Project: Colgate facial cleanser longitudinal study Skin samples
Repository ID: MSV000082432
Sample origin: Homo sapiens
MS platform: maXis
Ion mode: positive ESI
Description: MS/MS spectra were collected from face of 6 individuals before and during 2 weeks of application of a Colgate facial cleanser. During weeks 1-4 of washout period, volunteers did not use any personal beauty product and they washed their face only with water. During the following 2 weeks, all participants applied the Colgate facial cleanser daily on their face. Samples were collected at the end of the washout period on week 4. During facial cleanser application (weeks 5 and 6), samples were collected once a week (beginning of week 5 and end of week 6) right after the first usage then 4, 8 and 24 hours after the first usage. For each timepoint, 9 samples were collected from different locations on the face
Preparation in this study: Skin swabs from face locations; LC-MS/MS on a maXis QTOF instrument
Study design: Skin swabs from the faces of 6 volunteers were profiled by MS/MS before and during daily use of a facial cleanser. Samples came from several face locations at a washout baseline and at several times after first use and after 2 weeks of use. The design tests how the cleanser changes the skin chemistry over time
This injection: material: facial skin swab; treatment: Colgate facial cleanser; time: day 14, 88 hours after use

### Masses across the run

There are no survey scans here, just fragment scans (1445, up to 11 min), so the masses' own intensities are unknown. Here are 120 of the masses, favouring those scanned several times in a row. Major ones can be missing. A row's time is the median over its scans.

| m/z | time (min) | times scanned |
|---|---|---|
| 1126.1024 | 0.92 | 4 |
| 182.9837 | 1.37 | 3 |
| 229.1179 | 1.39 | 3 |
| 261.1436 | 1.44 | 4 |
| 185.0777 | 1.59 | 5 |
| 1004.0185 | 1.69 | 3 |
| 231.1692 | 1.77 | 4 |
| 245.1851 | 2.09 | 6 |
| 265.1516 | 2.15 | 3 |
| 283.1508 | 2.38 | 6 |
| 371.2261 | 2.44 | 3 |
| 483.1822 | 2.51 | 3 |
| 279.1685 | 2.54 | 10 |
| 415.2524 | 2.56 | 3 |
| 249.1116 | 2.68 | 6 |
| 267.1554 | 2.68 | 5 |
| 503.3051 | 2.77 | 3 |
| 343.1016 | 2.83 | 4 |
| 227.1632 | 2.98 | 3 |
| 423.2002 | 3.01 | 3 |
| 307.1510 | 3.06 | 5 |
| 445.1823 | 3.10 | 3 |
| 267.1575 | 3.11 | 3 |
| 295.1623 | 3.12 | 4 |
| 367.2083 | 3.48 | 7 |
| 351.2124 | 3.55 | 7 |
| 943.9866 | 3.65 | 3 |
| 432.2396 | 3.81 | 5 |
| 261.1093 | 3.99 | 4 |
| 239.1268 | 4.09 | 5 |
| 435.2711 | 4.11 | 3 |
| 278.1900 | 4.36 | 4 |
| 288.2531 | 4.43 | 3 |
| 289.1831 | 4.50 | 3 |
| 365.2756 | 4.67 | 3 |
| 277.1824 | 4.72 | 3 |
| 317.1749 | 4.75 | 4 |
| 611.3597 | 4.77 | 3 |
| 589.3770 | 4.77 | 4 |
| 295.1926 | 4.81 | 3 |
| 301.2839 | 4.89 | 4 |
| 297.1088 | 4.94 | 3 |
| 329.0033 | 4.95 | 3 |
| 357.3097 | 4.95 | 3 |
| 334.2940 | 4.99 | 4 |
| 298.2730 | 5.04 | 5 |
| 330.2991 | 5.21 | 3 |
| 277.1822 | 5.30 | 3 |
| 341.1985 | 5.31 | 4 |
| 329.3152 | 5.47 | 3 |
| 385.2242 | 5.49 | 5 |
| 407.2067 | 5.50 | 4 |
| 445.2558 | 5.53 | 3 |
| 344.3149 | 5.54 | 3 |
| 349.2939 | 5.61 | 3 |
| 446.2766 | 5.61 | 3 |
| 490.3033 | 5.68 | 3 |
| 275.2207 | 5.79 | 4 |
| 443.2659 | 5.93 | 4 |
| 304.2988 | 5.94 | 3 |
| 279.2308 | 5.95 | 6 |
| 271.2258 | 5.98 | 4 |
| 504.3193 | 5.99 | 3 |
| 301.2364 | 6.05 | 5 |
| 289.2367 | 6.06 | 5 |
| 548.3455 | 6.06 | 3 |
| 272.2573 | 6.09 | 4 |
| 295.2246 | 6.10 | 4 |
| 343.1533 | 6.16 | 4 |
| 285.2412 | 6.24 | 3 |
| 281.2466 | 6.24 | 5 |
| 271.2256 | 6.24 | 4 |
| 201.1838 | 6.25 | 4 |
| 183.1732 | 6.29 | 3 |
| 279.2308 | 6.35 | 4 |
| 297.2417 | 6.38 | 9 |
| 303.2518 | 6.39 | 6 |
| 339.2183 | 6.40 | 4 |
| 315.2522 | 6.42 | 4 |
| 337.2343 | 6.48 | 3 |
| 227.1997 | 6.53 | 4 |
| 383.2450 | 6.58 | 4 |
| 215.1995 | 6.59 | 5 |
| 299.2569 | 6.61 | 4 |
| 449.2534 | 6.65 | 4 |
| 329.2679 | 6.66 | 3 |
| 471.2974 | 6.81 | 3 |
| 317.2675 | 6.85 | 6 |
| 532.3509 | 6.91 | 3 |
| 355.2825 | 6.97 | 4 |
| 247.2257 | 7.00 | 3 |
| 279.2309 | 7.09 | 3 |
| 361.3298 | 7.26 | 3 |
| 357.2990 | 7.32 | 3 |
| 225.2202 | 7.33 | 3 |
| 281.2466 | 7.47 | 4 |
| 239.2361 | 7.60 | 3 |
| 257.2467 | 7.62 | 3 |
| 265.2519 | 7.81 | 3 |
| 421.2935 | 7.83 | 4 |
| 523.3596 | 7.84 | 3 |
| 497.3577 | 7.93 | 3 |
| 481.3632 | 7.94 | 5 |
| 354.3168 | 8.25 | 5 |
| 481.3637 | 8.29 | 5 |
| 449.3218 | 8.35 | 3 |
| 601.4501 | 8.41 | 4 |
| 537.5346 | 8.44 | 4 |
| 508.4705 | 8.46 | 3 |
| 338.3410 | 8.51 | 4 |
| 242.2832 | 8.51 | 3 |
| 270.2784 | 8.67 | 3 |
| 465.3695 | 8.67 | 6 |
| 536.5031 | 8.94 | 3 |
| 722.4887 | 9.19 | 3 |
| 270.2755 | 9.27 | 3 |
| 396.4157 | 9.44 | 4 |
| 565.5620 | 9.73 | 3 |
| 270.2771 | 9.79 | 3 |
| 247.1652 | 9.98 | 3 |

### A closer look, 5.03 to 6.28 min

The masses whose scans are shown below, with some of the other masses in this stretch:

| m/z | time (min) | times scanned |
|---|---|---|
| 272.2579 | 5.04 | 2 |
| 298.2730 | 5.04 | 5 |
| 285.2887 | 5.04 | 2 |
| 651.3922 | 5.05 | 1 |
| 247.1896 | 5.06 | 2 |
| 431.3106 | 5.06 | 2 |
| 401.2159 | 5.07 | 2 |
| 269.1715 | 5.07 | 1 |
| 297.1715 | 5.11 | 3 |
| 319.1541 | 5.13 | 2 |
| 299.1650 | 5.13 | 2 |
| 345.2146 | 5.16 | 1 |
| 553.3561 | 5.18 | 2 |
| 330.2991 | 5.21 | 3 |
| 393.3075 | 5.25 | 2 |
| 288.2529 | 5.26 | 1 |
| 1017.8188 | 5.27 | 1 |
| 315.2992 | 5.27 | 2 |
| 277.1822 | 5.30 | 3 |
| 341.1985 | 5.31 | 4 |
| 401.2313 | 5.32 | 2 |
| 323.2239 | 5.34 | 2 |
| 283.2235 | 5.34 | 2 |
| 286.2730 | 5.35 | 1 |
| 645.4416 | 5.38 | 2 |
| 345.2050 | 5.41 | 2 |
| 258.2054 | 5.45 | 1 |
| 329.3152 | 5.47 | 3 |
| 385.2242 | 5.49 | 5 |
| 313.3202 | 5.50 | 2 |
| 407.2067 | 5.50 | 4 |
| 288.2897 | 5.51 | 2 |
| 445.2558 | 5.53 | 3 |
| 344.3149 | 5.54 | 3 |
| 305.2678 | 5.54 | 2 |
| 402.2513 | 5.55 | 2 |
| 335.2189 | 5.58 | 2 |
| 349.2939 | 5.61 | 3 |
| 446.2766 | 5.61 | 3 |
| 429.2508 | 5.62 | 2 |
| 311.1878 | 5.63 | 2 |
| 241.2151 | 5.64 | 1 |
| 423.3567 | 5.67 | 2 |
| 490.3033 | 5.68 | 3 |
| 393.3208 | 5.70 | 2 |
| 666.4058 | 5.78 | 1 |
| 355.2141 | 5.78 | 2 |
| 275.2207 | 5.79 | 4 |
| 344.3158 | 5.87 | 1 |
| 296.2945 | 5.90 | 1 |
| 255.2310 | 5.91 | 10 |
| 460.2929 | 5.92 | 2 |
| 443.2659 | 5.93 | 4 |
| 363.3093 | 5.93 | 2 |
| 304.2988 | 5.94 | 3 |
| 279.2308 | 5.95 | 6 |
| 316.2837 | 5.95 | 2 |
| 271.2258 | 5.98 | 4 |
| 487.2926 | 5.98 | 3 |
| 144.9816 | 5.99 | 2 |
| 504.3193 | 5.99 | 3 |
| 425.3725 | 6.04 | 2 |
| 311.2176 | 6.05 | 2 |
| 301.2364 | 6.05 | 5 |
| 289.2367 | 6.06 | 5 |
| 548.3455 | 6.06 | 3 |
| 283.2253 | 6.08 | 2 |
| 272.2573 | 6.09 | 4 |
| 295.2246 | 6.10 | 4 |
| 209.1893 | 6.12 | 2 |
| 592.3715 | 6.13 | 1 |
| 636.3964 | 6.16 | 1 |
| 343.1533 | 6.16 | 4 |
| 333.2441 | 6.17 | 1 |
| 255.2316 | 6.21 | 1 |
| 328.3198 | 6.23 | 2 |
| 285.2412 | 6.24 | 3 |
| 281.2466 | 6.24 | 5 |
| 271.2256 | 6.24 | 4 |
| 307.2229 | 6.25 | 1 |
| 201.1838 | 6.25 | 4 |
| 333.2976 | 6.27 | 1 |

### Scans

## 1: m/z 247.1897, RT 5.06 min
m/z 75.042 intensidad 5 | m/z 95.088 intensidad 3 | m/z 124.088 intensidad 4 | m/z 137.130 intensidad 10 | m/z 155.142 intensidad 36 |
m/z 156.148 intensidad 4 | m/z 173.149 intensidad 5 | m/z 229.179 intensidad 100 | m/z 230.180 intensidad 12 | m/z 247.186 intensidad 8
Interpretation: Likely the lipid MG 10:0 (C13H26O4, [M+H]+). This scan alone may not settle the call.
Fragment ions:
- 155.142 = C10H19O+
- 229.179 = C13H25O3+

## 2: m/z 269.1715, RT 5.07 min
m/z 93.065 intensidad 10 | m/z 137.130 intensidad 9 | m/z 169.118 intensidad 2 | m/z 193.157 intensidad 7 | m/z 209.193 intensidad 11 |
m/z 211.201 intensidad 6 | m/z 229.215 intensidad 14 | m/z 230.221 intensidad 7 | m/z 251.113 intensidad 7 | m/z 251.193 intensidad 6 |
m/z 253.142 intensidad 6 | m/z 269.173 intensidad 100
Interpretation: Elutes with scan 1, and together they fit one molecule, C13H26O4, as [M+H]+ there and [M+Na]+ here. The ion is then C13H26NaO4+.

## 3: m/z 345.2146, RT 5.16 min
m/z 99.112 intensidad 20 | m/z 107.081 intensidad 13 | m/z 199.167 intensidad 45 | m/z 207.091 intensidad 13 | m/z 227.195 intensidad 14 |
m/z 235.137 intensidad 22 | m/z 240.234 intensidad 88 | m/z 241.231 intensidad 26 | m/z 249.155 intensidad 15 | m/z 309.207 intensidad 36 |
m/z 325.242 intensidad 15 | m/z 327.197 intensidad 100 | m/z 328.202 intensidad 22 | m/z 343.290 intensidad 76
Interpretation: Small ions: 107.081 C3H11N2O2+.

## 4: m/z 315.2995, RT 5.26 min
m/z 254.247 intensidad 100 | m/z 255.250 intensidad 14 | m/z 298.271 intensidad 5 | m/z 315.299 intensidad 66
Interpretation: Ion C18H39N2O2+, likely [M+H]+ of C18H38N2O2; structure open.
Fragment ions:
- 254.247 = C16H32NO+
- 298.271 = C18H36NO2+
- 315.299 = precursor

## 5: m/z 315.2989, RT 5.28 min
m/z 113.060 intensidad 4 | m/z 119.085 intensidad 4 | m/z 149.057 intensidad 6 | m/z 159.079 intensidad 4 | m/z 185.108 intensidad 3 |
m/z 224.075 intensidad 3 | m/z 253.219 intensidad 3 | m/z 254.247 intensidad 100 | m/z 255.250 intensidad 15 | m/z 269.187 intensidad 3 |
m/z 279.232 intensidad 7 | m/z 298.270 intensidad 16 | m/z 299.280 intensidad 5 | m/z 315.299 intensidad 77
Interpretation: Ranked ion formulas (unconfirmed): C18H39N2O2+, score 0.71. The first would be C18H38N2O2 as [M+H]+. If C18H39N2O2+: peaks explained: 254.247 C16H32NO+, 119.085 C9H11+.

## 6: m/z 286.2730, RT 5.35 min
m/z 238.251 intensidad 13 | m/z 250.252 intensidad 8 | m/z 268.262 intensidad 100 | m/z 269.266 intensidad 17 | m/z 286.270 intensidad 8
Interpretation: Ion formula C17H36NO2+; adduct and structure open.
Fragment ions:
- 238.251 = C16H32N+
- 250.252 = C17H32N+
- 268.262 = C17H34NO+
- 286.270 = precursor

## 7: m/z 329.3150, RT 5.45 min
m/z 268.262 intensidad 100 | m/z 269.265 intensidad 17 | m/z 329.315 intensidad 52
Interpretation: Ion C19H41N2O2+, likely [M+H]+ of C19H40N2O2; structure open.
Fragment ions:
- 268.262 = C17H34NO+
- 329.315 = precursor
Structure candidates for C19H40N2O2 [M+H]+, most likely first:
- N,N-dimethyl-3-(tetradecanoylamino)propan-1-amine oxide, CCCCCCCCCCCCCC(=O)NCCC[N+](C)(C)[O-] 0.46
- none of these 0.54

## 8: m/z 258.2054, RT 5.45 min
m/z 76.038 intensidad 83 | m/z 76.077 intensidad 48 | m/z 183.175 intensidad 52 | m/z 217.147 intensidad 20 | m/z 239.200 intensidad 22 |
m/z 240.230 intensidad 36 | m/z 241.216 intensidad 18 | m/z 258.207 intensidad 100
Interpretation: [M+H]+ of C14H27NO3; a weak lead is N-Lauroylglycine, CCCCCCCCCCCC(=O)NCC(=O)O or something close to it.

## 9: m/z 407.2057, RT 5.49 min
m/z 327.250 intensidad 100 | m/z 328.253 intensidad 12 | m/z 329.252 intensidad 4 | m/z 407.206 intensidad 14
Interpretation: Ion C17H36NaO7S+, likely [M+Na]+ of C17H36O7S; structure open. Likely class: Organic sulfuric acids and derivatives.
Fragment ions:
- 327.250 = C17H36NaO4+
- 407.206 = precursor
Structure candidates for C17H36O7S [M+Na]+, most likely first:
- 2-[2-(2-undecoxyethoxy)ethoxy]ethyl hydrogen sulfate, CCCCCCCCCCCOCCOCCOCCOS(=O)(=O)O 0.46
- none of these 0.54

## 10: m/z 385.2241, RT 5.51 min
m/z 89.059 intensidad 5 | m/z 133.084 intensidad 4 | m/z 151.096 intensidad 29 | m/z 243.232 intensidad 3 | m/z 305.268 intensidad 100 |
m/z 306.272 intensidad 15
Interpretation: Comes out with scan 9, and together they fit one molecule, C17H36O7S, as [M+Na]+ there and [M+H]+ here. [M+H]+ of C17H36O7S; a weak lead is 2-[2-(2-undecoxyethoxy)ethoxy]ethyl hydrogen sulfate, CCCCCCCCCCCOCCOCCOCCOS(=O)(=O)O or something close to it. Likely class: Organic sulfuric acids and derivatives.
Fragment ions:
- 89.059 = C4H9O2+
- 151.096 = C6H15O4+
- 305.268 = C17H37O4+

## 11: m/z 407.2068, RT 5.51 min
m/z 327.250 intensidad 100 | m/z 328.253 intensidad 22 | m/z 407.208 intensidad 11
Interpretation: Comes out with scan 10, and together they fit one molecule, C17H36O7S, as [M+H]+ there and [M+Na]+ here. That would make the ion C17H36NaO7S+.
Fragment ions:
- 327.250 = C17H36NaO4+
- 407.208 = precursor
Structure candidates for C17H36O7S [M+Na]+, most likely first:
- 2-[2-(2-undecoxyethoxy)ethoxy]ethyl hydrogen sulfate, CCCCCCCCCCCOCCOCCOCCOS(=O)(=O)O 0.46
- none of these 0.54

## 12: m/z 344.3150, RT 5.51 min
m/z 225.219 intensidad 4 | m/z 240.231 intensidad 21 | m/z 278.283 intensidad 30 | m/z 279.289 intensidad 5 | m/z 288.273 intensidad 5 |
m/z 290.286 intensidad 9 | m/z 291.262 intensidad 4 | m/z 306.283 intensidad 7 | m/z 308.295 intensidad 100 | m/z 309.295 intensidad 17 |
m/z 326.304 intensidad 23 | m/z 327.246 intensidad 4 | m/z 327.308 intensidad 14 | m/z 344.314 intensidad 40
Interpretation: Ion C20H42NO3+, likely [M+H]+ of C20H41NO3; structure open.
Fragment ions:
- 240.231 = C15H30NO+
- 278.283 = C19H36N+
- 290.286 = C20H36N+
- 308.295 = C20H38NO+
- 326.304 = C20H40NO2+
- 344.314 = precursor

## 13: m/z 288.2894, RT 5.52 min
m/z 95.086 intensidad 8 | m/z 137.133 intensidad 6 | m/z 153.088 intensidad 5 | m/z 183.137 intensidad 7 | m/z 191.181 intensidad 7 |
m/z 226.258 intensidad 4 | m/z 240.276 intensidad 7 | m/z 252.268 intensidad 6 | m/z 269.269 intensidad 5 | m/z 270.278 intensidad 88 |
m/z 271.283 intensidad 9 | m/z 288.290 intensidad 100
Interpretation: Ion C17H38NO2+, likely [M+H]+ of C17H37NO2; structure open.
Fragment ions:
- 95.086 = C7H11+
- 137.133 = C10H17+
- 252.268 = C17H34N+
- 270.278 = C17H36NO+
- 288.290 = precursor

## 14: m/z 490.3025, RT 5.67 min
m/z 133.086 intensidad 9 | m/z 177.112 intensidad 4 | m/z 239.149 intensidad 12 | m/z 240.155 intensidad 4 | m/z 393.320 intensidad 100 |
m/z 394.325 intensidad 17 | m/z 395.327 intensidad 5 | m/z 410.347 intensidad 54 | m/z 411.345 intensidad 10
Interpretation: Ion C21H48NO9S+, likely [M+NH4]+ of C21H44O9S; structure open. Likely class: Organic sulfuric acids and derivatives.
Fragment ions:
- 133.086 = C6H13O3+
- 239.149 = C10H23O6+
- 393.320 = C21H45O6+
Structure candidates for C21H44O9S [M+NH4]+, most likely first:
- CCCCCCCCCCCOCCOCCOCCOCCOCCOS(=O)(=O)O (in silico) 0.17
- none of these 0.83

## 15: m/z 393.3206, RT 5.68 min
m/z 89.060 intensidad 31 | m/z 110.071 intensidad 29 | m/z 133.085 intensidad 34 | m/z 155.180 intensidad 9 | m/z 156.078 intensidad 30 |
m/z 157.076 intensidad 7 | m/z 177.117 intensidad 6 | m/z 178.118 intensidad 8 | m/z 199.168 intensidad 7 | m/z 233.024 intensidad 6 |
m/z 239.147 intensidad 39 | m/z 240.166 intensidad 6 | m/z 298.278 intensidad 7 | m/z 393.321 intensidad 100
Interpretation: Ion C21H45O6+, likely [M+H]+ of C21H44O6; structure open. Likely class: Organooxygen compounds.
Fragment ions:
- 155.180 = C11H23+
- 199.168 = C12H23O2+
- 239.147 = C10H23O6+
- 393.321 = precursor
Structure candidates for C21H44O6 [M+H]+, most likely first:
- 2-[2-[2-[2-(2-undecoxyethoxy)ethoxy]ethoxy]ethoxy]ethanol, CCCCCCCCCCCOCCOCCOCCOCCOCCO 0.37
- CCCCCCC(C)CCCOCCOCCOCCOCCOCCO 0.04
- none of these 0.59

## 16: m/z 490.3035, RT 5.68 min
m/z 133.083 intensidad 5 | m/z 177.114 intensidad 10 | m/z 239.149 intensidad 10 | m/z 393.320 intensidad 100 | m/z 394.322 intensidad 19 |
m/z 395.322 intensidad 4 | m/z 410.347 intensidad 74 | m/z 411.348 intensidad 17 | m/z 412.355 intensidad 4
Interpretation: Ion C21H48NO9S+, likely [M+NH4]+ of C21H44O9S; structure open.
Fragment ions:
- 239.149 = C10H23O6+
- 393.320 = C21H45O6+
Structure candidates for C21H44O9S [M+NH4]+, most likely first:
- CCCCCCCCCCCOCCOCCOCCOCCOCCOS(=O)(=O)O (in silico) 0.17
- none of these 0.83

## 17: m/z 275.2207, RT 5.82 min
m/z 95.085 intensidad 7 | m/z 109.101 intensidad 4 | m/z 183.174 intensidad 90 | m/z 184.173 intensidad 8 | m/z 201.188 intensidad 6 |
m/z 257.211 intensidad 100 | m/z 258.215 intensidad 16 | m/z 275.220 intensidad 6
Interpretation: [M+H]+ of MG 12:0, C15H30O4.
Fragment ions:
- 95.085 = C7H11+
- 183.174 = C12H23O+
- 257.211 = C15H29O3+
- 275.220 = precursor

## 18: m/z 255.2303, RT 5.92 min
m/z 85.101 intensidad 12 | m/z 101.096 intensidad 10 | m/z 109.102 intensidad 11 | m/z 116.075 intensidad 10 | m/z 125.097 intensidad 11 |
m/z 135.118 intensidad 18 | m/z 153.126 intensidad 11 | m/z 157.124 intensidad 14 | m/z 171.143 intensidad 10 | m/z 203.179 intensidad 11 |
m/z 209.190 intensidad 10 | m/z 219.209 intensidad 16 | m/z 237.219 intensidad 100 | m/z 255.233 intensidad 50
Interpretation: Ion formula C16H31O2+; adduct and structure open.
Fragment ions:
- 85.101 = C6H13+
- 101.096 = C6H13O+
- 109.102 = C8H13+
- 125.097 = C8H13O+
- 135.118 = C10H15+
- 153.126 = C10H17O+
- 203.179 = C15H23+
- 209.190 = C14H25O+
- 219.209 = C16H27+
- 237.219 = C16H29O+
- 255.233 = precursor

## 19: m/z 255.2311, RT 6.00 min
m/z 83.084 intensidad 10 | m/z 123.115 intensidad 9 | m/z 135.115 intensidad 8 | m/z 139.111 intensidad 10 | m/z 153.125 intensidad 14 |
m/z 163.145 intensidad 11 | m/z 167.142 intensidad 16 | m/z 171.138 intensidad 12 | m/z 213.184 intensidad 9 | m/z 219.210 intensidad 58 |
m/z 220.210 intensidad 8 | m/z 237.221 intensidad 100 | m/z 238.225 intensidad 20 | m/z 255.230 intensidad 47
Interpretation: Ion formula C16H31O2+; adduct and structure open.
Fragment ions:
- 123.115 = C9H15+
- 139.111 = C9H15O+
- 167.142 = C11H19O+
- 171.138 = C10H19O2+
- 213.184 = C13H25O2+
- 219.210 = C16H27+
- 237.221 = C16H29O+
- 255.230 = precursor

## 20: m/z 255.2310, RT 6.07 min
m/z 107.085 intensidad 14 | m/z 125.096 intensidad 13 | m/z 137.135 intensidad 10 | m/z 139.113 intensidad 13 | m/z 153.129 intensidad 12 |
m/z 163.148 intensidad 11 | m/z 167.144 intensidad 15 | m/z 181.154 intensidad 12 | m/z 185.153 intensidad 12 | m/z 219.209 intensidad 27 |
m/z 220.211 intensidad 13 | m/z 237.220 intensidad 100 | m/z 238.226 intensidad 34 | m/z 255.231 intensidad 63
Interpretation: Ion formula C16H31O2+; adduct and structure open.
Fragment ions:
- 107.085 = C8H11+
- 125.096 = C8H13O+
- 185.153 = C11H21O2+
- 219.209 = C16H27+
- 237.220 = C16H29O+
- 255.231 = precursor

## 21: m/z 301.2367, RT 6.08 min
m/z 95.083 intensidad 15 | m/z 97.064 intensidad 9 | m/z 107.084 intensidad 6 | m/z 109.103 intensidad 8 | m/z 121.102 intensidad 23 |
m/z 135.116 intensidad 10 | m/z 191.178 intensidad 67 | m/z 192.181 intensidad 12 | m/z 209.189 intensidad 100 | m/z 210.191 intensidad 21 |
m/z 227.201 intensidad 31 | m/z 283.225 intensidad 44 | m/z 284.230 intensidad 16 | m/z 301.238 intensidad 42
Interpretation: A weak lead: MG 14:1, C17H32O4, [M+H]+.
Fragment ions:
- 97.064 = C6H9O+
- 107.084 = C8H11+
- 121.102 = C9H13+
- 135.116 = C10H15+
- 191.178 = C14H23+
- 209.189 = C14H25O+
- 227.201 = C14H27O2+
- 283.225 = C17H31O3+
- 301.238 = precursor

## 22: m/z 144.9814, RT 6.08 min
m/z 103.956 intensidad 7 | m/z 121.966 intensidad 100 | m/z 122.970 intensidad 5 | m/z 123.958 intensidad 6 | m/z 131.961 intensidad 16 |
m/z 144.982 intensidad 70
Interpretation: Reads as inorganic or metal-containing ion.

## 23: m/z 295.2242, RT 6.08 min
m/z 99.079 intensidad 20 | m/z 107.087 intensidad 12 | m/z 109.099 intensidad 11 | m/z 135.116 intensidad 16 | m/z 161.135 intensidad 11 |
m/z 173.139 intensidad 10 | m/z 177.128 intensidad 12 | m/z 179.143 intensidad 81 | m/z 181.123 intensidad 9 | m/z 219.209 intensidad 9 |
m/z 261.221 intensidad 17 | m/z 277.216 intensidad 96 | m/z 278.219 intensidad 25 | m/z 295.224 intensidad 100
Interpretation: [M+H]+ of C18H30O3. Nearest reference: FA 18:3;O; the fit is partial. Compound class: fatty acid.
Fragment ions:
- 99.079 = C6H11O+
- 135.116 = C10H15+
- 177.128 = C12H17O+
- 179.143 = C12H19O+
- 181.123 = C11H17O2+
- 277.216 = C18H29O2+
- 295.224 = precursor

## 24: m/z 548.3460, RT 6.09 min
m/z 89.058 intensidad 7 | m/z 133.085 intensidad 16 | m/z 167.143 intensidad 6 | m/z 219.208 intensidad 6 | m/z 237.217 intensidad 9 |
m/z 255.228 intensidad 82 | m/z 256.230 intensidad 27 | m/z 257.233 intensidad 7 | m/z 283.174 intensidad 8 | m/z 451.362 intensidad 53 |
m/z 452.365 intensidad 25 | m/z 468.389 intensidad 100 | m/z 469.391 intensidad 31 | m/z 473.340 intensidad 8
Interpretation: Best ion formula, uncertain: C24H54NO10S+. This scan alone may not settle the call.

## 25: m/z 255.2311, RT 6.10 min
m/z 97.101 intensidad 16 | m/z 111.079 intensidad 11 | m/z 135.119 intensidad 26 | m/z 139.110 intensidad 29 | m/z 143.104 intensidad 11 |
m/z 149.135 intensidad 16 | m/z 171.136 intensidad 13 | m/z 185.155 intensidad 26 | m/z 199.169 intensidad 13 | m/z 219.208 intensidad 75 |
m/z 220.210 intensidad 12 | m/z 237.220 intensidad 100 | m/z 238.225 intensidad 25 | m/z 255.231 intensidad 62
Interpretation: Ion formula C16H31O2+; adduct and structure open. This scan alone may not settle the call.

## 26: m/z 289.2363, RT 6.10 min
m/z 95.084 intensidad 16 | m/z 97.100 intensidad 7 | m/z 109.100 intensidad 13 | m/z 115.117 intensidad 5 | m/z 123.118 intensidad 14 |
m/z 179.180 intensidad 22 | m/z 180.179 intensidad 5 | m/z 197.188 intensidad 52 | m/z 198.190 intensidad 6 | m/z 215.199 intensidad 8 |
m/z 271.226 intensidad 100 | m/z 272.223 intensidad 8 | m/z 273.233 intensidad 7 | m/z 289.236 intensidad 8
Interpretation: A weak lead: MG 13:0, C16H32O4, [M+H]+.
Fragment ions:
- 95.084 = C7H11+
- 97.100 = C7H13+
- 109.100 = C8H13+
- 179.180 = C13H23+
- 215.199 = C13H27O2+
- 271.226 = C16H31O3+
- 289.236 = precursor

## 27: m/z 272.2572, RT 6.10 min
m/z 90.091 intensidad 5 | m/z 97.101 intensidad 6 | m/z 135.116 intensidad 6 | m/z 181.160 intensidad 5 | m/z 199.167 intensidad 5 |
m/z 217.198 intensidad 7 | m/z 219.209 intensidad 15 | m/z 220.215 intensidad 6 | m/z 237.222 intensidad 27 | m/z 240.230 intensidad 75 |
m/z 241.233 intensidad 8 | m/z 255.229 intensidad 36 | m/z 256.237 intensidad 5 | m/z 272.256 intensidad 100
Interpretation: Ion formula C16H34NO2+; adduct and structure open.
Fragment ions:
- 90.091 = C4H12NO+
- 97.101 = C7H13+
- 135.116 = C10H15+
- 219.209 = C16H27+
- 237.222 = C16H29O+
- 240.230 = C15H30NO+
- 255.229 = C16H31O2+
- 272.256 = precursor

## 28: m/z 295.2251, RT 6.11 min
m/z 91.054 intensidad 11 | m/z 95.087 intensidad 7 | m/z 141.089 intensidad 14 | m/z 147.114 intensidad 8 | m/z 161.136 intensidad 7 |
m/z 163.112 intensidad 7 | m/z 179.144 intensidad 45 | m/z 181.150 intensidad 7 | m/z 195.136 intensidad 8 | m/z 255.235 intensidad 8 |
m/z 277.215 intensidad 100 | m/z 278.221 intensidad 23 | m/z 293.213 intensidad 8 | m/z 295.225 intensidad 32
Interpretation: Ion C18H31O3+, likely [M+H]+ of C18H30O3; structure open. Likely class: Fatty Acyls.
Fragment ions:
- 91.054 = C7H7+
- 163.112 = C11H15O+
- 179.144 = C12H19O+
- 277.215 = C18H29O2+
- 295.225 = precursor

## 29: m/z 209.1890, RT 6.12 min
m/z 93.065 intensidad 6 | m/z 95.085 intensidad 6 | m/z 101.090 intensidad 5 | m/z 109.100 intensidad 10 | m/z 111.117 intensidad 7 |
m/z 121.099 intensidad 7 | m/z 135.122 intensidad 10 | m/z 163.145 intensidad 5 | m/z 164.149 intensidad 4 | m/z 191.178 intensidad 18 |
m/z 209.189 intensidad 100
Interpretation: Ion formula C14H25O+; adduct and structure open. May be an in-source fragment.
Fragment ions:
- 95.085 = C7H11+
- 109.100 = C8H13+
- 111.117 = C8H15+
- 191.178 = C14H23+
- 209.189 = precursor

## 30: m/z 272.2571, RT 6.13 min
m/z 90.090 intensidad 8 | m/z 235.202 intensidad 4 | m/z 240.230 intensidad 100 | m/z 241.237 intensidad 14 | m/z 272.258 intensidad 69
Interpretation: Ion C16H34NO2+, likely [M+H]+ of C16H33NO2; structure open. This scan alone may not settle the call.
Fragment ions:
- 90.090 = C4H12NO+
- 240.230 = C15H30NO+
- 272.258 = precursor

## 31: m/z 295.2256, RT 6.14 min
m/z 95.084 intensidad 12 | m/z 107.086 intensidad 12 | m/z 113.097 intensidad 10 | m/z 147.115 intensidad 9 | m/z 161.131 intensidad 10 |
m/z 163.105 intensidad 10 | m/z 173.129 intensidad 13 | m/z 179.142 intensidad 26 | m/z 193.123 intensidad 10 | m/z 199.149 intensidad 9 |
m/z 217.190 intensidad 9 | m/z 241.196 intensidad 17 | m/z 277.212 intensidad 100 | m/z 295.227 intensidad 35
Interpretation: Ion formula C18H31O3+; adduct and structure open.

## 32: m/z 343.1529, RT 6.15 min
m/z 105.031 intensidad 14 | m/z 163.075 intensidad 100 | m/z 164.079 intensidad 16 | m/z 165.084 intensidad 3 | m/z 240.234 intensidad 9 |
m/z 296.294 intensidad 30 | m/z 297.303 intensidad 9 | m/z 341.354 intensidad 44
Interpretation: [M+H]+ of C20H22O5: Di(propylene glycol) dibenzoate, CC(COCC(C)OC(=O)c1ccccc1)OC(=O)c1ccccc1, or an isomer much like it.

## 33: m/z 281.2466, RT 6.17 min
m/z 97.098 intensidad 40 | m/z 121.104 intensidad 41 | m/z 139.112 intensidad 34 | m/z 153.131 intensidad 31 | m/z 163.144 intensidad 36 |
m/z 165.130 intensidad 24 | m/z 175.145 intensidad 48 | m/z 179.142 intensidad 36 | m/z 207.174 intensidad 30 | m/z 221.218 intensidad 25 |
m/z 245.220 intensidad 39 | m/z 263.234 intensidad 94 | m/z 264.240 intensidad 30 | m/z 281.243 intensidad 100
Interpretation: No confident match or formula.

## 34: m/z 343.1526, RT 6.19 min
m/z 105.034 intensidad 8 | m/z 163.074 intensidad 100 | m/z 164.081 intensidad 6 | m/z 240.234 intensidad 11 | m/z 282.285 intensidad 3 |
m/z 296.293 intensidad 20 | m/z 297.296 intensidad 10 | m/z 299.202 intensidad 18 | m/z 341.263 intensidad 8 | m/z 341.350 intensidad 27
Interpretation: [M+H]+ of C20H22O5; probably Di(propylene glycol) dibenzoate, CC(COCC(C)OC(=O)c1ccccc1)OC(=O)c1ccccc1 or a near isomer. Likely class: Benzene and substituted derivatives.
Fragment ions:
- 105.034 = C7H5O+
- 163.074 = C10H11O2+
Structure candidates for C20H22O5 [M+H]+, most likely first:
- Di(propylene glycol) dibenzoate, CC(COCC(C)OC(=O)c1ccccc1)OC(=O)c1ccccc1 0.43
- 2-(2-benzoyloxypropoxy)propyl benzoate, CC(COC(=O)c1ccccc1)OCC(C)OC(=O)c1ccccc1 0.17
- 2-(1-benzoyloxypropan-2-yloxy)propyl benzoate, CC(COC(=O)c1ccccc1)OC(C)COC(=O)c1ccccc1 0.10
- 3-(3-benzoyloxypropoxy)propyl benzoate, O=C(OCCCOCCCOC(=O)c1ccccc1)c1ccccc1 0.07
- none of these 0.23

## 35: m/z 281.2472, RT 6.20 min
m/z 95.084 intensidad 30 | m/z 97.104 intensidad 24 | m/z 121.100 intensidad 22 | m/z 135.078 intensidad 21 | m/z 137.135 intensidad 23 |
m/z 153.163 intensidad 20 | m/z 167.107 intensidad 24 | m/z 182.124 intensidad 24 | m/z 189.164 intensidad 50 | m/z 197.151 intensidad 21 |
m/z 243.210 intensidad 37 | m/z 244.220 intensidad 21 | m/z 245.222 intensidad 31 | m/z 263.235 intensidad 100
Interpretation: Ion formula C18H33O2+; adduct and structure open.

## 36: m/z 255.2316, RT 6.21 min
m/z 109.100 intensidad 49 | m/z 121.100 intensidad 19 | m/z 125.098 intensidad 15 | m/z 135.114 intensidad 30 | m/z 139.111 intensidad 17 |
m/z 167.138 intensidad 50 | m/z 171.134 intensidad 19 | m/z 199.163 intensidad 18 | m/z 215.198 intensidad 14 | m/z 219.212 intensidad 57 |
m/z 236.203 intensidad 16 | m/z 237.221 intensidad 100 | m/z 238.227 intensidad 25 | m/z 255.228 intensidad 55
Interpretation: Mass differences fit H2O to 237.221, 2 H2O to 219.212.

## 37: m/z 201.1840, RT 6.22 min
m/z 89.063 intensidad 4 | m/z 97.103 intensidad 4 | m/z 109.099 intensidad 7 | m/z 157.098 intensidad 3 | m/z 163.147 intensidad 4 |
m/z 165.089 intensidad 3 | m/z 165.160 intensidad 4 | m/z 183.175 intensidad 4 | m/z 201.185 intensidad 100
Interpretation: Ion formula C12H25O2+; adduct and structure open.

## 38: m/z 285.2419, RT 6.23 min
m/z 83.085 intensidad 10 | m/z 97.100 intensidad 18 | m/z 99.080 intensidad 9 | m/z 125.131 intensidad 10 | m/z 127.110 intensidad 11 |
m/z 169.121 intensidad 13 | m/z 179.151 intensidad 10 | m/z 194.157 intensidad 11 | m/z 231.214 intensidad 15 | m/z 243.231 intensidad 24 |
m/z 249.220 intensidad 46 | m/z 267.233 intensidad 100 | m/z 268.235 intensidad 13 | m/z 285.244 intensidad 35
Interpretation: Ion C17H33O3+, likely [M+H]+ of C17H32O3; structure open.
Fragment ions:
- 83.085 = C6H11+
- 97.100 = C7H13+
- 99.080 = C6H11O+
- 125.131 = C9H17+
- 127.110 = C8H15O+
- 169.121 = C10H17O2+
- 243.231 = C15H31O2+
- 249.220 = C17H29O+
- 267.233 = C17H31O2+
- 285.244 = precursor
Structure candidates for C17H32O3 [M+H]+, most likely first:
- 16-Oxoheptadecanoic acid, CC(=O)CCCCCCCCCCCCCCC(=O)O 0.05
- 9-Keto heptadecylic acid, CCCCCCCCC(=O)CCCCCCCC(=O)O 0.04
- 4-oxoheptadecanoic acid, CCCCCCCCCCCCCC(=O)CCC(=O)O 0.03
- none of these 0.88

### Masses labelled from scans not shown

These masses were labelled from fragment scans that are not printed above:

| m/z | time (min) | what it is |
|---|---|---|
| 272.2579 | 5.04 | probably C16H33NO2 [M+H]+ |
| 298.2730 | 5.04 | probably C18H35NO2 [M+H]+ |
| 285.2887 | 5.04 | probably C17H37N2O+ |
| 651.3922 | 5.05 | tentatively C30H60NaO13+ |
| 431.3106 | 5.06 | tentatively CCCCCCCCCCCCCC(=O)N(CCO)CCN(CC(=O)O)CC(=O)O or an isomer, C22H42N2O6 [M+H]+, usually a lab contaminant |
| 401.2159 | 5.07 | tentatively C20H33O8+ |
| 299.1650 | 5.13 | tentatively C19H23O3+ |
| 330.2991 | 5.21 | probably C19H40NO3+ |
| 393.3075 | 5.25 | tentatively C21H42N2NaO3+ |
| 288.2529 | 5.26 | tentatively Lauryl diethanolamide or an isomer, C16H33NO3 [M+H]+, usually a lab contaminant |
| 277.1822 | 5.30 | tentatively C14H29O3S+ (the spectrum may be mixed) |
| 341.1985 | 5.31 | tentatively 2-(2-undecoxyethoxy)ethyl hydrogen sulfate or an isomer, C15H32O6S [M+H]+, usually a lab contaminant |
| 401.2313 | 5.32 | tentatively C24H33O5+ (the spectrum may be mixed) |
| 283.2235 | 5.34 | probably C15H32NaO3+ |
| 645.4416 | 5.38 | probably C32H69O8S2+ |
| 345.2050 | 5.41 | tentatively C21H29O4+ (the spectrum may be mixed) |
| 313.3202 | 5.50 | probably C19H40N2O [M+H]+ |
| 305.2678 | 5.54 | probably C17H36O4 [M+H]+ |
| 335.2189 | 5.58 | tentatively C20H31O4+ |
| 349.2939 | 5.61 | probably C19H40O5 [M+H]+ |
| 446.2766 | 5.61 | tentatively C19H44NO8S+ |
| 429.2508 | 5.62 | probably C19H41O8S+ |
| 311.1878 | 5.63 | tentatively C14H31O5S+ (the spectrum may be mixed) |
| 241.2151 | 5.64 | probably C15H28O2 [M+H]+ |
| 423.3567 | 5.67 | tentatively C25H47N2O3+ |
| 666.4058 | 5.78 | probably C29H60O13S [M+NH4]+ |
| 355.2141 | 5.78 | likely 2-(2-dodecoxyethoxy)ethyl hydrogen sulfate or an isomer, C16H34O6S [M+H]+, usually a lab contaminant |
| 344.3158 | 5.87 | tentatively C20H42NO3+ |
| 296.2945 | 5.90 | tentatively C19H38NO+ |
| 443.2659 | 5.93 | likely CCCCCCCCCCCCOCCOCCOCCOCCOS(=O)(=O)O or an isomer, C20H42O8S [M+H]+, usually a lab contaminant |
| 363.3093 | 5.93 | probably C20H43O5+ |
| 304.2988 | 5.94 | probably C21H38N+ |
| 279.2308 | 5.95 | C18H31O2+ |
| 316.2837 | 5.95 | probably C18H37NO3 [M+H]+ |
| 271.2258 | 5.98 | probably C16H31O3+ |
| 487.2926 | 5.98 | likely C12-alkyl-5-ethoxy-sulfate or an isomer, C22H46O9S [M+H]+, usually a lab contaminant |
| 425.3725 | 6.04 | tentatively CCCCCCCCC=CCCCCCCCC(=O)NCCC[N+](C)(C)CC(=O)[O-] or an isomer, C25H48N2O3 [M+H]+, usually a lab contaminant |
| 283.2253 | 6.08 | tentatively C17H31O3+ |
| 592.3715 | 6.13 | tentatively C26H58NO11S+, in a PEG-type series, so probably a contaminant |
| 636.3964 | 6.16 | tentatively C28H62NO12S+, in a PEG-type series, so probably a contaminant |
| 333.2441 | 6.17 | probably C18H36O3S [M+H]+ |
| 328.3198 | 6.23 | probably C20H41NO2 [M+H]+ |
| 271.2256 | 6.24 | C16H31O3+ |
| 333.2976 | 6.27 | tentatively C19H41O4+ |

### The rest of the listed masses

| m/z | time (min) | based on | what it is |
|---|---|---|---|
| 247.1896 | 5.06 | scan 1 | likely MG 10:0, C13H26O4 [M+H]+ |
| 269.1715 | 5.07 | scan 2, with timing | probably [M+Na]+ of the molecule that gives 247.1896 (likely MG 10:0) |
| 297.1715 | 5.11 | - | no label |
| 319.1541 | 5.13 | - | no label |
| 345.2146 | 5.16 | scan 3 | no label |
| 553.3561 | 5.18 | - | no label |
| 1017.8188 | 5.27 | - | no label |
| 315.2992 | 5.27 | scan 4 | probably C18H38N2O2 [M+H]+ |
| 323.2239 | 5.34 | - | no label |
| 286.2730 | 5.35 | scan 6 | C17H36NO2+ |
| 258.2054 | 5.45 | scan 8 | tentatively N-Lauroylglycine or an isomer, C14H27NO3 [M+H]+ |
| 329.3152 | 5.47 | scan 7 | probably C19H40N2O2 [M+H]+ |
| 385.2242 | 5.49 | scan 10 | tentatively 2-[2-(2-undecoxyethoxy)ethoxy]ethyl hydrogen sulfate or an isomer, C17H36O7S [M+H]+, usually a lab contaminant |
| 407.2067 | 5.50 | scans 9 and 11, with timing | probably [M+Na]+ of the molecule that gives 385.2242 (C17H36O7S), usually a lab contaminant |
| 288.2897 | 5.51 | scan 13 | probably C17H37NO2 [M+H]+ |
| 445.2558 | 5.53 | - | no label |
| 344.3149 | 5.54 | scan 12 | probably C20H41NO3 [M+H]+ |
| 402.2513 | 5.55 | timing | probably [M+NH4]+ of the molecule that gives 385.2242 (C17H36O7S), usually a lab contaminant |
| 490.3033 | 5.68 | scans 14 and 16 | probably C21H44O9S [M+NH4]+ |
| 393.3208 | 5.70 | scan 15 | probably C21H44O6 [M+H]+ |
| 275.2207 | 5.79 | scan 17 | MG 12:0, C15H30O4 [M+H]+ |
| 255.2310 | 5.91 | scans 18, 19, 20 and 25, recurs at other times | C16H31O2+ (perhaps background, or a peak's tail) |
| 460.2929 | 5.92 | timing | probably [M+NH4]+ of the molecule that gives 443.2659 (likely CCCCCCCCCCCCOCCOCCOCCOCCOS(=O)(=O)O or an isomer), usually a lab contaminant |
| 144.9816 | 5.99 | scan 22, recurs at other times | probably an inorganic or metal-containing ion (perhaps background, or a peak's tail) |
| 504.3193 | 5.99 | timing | probably [M+NH4]+ of the molecule that gives 487.2926 (likely C12-alkyl-5-ethoxy-sulfate or an isomer), usually a lab contaminant |
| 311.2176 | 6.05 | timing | probably [M+Na]+ of the molecule that gives 289.2367 (tentatively MG 13:0), often an added standard |
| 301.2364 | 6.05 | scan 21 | tentatively MG 14:1, C17H32O4 [M+H]+ |
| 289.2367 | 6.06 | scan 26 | tentatively MG 13:0, C16H32O4 [M+H]+, often an added standard |
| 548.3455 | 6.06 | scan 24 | tentatively C24H54NO10S+, in a PEG-type series, so probably a contaminant |
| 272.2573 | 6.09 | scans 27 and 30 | probably C16H33NO2 [M+H]+ |
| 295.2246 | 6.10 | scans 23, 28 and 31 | tentatively FA 18:3;O or an isomer, C18H30O3 [M+H]+ |
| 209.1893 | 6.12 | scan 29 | C14H25O+ |
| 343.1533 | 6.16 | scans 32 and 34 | likely Di(propylene glycol) dibenzoate or an isomer, C20H22O5 [M+H]+, usually a lab contaminant |
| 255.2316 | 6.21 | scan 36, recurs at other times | no label (perhaps background, or a peak's tail) |
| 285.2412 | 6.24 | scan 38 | probably C17H32O3 [M+H]+ |
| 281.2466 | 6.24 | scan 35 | probably C18H33O2+ |
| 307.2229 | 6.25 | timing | probably [M+Na]+ of the molecule that gives 285.2412 (C17H32O3) |
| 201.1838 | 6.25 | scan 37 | probably C12H25O2+ |

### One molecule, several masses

- At 5.06 min, 2 masses probably come from one molecule, likely MG 10:0 (C13H26O4): 247.1896 [M+H]+ and 269.1715 [M+Na]+.
- At 5.49 min, 3 masses probably come from one molecule, tentatively 2-[2-(2-undecoxyethoxy)ethoxy]ethyl hydrogen sulfate or an isomer (C17H36O7S), usually a lab contaminant: 385.2242 [M+H]+, 407.2067 [M+Na]+ and 402.2513 [M+NH4]+.
- At 5.93 min, 2 masses probably come from one molecule, likely CCCCCCCCCCCCOCCOCCOCCOCCOS(=O)(=O)O or an isomer (C20H42O8S), usually a lab contaminant: 443.2659 [M+H]+ and 460.2929 [M+NH4]+.
- At 5.98 min, 2 masses probably come from one molecule, likely C12-alkyl-5-ethoxy-sulfate or an isomer (C22H46O9S), usually a lab contaminant: 487.2926 [M+H]+ and 504.3193 [M+NH4]+.
- At 6.06 min, 2 masses probably come from one molecule, tentatively MG 13:0 (C16H32O4), often an added standard: 289.2367 [M+H]+ and 311.2176 [M+Na]+.
- At 6.24 min, 2 masses probably come from one molecule, C17H32O3: 285.2412 [M+H]+ and 307.2229 [M+Na]+.